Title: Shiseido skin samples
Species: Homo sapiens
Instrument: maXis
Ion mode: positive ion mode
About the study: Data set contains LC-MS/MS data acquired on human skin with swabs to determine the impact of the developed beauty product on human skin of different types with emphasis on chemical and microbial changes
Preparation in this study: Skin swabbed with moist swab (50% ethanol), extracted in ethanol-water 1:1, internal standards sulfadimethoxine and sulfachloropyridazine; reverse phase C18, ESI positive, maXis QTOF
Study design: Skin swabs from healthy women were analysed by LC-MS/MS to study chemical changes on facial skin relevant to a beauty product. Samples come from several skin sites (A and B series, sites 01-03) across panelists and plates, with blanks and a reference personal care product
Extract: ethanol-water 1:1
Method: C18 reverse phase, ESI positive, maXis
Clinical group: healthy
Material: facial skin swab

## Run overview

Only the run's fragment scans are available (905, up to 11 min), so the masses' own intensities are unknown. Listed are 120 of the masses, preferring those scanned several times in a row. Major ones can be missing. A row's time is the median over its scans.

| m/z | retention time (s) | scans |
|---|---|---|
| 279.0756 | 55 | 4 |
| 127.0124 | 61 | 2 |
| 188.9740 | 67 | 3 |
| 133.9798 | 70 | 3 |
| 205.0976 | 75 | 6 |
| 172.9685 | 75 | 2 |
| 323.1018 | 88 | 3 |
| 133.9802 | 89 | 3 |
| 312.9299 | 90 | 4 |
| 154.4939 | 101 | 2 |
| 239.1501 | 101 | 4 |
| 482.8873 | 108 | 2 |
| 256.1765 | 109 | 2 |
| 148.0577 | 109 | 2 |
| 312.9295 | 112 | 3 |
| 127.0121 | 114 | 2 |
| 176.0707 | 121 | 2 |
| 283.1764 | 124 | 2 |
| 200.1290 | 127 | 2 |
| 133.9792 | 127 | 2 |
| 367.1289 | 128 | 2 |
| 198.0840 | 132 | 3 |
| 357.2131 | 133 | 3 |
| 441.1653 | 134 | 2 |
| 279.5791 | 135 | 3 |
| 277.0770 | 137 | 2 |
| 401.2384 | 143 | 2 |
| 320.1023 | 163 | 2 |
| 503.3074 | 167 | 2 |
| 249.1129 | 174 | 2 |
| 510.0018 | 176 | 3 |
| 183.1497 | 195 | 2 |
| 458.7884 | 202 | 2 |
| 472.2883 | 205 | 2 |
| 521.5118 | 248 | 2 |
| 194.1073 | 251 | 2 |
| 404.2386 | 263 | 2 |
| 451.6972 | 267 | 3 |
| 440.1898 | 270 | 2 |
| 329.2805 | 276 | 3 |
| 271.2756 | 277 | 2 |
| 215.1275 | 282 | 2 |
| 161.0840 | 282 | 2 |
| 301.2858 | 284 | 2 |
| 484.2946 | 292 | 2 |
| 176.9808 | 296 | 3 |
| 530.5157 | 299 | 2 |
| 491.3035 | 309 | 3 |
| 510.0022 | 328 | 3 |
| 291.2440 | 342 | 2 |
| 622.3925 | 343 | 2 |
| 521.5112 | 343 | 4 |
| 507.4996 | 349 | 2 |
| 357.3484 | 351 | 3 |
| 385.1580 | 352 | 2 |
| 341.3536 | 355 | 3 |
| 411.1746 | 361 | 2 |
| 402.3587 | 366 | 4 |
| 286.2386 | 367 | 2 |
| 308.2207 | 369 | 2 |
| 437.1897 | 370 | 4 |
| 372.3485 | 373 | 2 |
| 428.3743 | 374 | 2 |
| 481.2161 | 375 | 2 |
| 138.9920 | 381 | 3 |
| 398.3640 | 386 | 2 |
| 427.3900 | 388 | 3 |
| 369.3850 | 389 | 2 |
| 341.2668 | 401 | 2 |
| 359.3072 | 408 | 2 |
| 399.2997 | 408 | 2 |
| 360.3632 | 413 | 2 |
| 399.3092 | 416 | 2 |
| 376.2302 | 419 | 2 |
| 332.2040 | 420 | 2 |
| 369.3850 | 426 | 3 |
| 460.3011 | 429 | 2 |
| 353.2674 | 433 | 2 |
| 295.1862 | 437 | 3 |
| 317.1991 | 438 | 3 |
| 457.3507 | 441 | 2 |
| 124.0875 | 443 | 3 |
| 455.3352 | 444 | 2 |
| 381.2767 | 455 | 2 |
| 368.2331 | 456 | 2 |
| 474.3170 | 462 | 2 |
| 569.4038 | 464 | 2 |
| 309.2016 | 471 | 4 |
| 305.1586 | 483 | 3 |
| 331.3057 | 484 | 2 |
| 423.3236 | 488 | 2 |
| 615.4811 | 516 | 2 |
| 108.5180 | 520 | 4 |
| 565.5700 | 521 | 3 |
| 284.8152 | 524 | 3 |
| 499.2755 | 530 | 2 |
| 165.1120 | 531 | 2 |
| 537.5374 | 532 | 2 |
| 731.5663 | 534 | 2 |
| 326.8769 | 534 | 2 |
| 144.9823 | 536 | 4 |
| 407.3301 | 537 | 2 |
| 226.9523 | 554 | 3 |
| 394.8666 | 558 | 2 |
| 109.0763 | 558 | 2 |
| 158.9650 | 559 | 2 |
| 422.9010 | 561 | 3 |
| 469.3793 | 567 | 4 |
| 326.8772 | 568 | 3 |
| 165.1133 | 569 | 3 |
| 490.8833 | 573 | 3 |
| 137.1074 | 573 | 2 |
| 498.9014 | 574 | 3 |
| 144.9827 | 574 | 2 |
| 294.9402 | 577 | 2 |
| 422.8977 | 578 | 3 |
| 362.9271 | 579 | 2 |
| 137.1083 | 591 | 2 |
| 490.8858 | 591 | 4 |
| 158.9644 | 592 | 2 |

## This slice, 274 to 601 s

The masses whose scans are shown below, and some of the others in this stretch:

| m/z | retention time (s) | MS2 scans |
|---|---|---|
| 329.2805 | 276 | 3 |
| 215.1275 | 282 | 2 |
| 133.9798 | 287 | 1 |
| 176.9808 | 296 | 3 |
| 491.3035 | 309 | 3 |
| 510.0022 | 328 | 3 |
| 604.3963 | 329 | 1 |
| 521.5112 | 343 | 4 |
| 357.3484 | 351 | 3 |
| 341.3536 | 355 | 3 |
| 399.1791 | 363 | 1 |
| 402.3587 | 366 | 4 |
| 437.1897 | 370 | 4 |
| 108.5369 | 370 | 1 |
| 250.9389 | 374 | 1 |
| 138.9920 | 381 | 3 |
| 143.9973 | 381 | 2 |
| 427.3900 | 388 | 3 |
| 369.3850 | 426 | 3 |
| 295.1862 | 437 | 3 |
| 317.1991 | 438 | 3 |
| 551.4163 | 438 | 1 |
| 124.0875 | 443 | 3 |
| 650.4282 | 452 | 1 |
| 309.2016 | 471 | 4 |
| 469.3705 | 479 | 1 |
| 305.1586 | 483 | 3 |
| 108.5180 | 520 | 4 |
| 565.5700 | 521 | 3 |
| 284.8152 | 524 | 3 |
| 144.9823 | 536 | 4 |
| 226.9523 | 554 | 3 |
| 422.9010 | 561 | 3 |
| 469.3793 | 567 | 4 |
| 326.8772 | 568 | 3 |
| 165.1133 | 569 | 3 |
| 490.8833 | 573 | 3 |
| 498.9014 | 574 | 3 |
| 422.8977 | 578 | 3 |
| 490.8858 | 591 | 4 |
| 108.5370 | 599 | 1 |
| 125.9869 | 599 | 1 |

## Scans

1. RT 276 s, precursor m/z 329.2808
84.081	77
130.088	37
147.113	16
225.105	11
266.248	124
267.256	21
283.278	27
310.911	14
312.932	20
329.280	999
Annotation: Likely Lauroyl Lysine, CCCCCCCCCCCC(=O)NCCCCC(N)C(=O)O or a close isomer (C18H36N2O3, [M+H]+). Estimated probability 0.78.
Assigned peaks:
84.081: C5H10N+
130.088: C6H12NO2+
147.113: C6H15N2O2+
266.248: C17H32NO+ loss of CH5NO2
283.278: C17H35N2O+ loss of CH2O2
329.280: C18H37N2O3+ precursor

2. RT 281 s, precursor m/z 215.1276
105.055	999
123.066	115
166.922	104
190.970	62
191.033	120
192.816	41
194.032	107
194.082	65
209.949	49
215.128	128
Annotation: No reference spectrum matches. Ranked ion formulas (unconfirmed): C11H19O4+ 0.17.

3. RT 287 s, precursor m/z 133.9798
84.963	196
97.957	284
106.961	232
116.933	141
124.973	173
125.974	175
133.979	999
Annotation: Reads as inorganic or metal-containing ion. Estimated probability 0.80.

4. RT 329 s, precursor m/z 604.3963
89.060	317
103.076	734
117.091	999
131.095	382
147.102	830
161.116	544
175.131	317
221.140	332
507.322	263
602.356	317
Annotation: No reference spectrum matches. Ranked ion formulas (unconfirmed): C31H59NO8P+ 0.08.

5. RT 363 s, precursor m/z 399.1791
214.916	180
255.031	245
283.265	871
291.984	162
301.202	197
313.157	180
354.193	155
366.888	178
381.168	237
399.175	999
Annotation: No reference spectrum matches. No confident formula. Precursor loses H2O to 381.168, H3PO4 to 301.202.

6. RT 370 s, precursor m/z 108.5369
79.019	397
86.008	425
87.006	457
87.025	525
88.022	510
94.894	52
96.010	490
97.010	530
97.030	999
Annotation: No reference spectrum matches. No confident formula.

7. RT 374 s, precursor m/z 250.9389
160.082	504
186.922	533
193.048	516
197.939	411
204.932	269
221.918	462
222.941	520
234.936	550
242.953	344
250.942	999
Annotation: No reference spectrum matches. No confident formula. Precursor loses CH2O2 to 204.932, CH2O2 + H2O to 186.922.

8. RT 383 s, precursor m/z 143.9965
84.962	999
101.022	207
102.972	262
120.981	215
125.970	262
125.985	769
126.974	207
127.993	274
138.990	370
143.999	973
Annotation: Reads as inorganic or metal-containing ion. Estimated probability 0.80.

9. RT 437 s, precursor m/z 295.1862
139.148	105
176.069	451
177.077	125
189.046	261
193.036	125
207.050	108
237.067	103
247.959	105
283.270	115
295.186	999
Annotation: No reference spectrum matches. No confident formula.

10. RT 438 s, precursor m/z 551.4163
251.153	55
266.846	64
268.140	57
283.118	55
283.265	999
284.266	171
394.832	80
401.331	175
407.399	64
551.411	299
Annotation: Ion C29H59O9+, likely [M+H]+ of C29H58O9; structure open. Estimated probability 0.90. Likely class: Glycerolipids. A better scan would help confirm this.
Assigned peaks:
283.265: C18H35O2+
401.331: C23H45O5+
551.411: C29H59O9+ precursor
Ranked candidates for C29H58O9 [M+H]+:
CCCCCCCCCCCCCCCC(=O)OCCOCC(COCCOCCOCCO)OCCO (in silico) (0.04)
CCCCCCCCCCCCCCCC(=O)OCCOCCOCC(O)COCCOCCOCCO (in silico) (0.04)
CCCCCCCCCCCCCCCC(=O)OCCOC(COCCO)COCCOCCOCCO (in silico) (0.03)
not listed (0.89)

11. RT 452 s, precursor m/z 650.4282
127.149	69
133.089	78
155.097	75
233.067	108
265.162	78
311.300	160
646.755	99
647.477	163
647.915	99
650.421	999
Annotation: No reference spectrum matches. No confident formula.

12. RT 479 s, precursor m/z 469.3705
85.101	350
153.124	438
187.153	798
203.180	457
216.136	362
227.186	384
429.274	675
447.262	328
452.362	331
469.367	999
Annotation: Best ion formula, uncertain: C31H49O3+. A better scan would help confirm this. Some main peaks are unassigned, so the spectrum may be mixed.

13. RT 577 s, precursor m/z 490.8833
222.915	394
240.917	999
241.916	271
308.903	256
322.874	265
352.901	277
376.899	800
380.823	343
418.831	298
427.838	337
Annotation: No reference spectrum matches. No confident formula.

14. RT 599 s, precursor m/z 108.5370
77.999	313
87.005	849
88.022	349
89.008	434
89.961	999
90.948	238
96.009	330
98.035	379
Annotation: Reads as inorganic or metal-containing ion. A better scan would help confirm this. Estimated probability 0.78.

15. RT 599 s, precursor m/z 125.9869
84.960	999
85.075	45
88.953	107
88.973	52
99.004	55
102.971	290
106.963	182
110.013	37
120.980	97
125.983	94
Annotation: Reads as calcium adduct ion (CaC3H4NO2+). A better scan would help confirm this. Estimated probability 0.86.

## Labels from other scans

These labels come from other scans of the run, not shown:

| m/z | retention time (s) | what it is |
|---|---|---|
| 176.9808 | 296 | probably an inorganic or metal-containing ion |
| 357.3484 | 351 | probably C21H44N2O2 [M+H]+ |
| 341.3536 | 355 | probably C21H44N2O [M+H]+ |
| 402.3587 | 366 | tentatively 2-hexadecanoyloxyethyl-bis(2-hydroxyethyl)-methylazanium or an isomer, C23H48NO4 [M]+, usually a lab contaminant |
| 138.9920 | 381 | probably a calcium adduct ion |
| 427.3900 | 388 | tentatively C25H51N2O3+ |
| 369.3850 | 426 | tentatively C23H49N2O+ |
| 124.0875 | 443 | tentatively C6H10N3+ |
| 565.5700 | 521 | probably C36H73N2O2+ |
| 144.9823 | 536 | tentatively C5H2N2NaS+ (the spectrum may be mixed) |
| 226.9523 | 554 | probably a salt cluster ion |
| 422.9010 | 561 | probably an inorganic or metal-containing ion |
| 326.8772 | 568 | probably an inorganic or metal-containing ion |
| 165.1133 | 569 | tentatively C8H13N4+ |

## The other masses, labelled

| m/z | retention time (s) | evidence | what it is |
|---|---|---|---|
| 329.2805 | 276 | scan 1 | likely Lauroyl Lysine or an isomer, C18H36N2O3 [M+H]+ |
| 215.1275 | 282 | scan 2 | unknown |
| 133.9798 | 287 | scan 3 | probably an inorganic or metal-containing ion |
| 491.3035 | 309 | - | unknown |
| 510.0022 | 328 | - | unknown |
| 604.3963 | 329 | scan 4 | unknown |
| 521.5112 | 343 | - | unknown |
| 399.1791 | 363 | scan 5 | unknown |
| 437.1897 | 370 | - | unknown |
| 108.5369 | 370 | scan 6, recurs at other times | unknown (perhaps background, or a peak's tail) |
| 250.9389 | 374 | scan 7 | unknown |
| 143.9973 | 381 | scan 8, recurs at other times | probably an inorganic or metal-containing ion (perhaps background, or a peak's tail) |
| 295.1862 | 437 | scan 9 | unknown |
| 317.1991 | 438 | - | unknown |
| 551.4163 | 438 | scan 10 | probably C29H58O9 [M+H]+ |
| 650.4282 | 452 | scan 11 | unknown |
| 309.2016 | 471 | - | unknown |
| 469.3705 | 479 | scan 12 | tentatively C31H49O3+ (the spectrum may be mixed) |
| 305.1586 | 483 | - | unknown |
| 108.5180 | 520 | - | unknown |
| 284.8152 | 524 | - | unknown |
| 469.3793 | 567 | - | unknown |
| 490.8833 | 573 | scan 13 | unknown |
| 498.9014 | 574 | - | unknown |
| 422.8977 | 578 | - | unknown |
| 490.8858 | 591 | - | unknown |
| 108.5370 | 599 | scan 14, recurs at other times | probably an inorganic or metal-containing ion (perhaps background, or a peak's tail) |
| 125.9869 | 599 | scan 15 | probably a calcium adduct ion |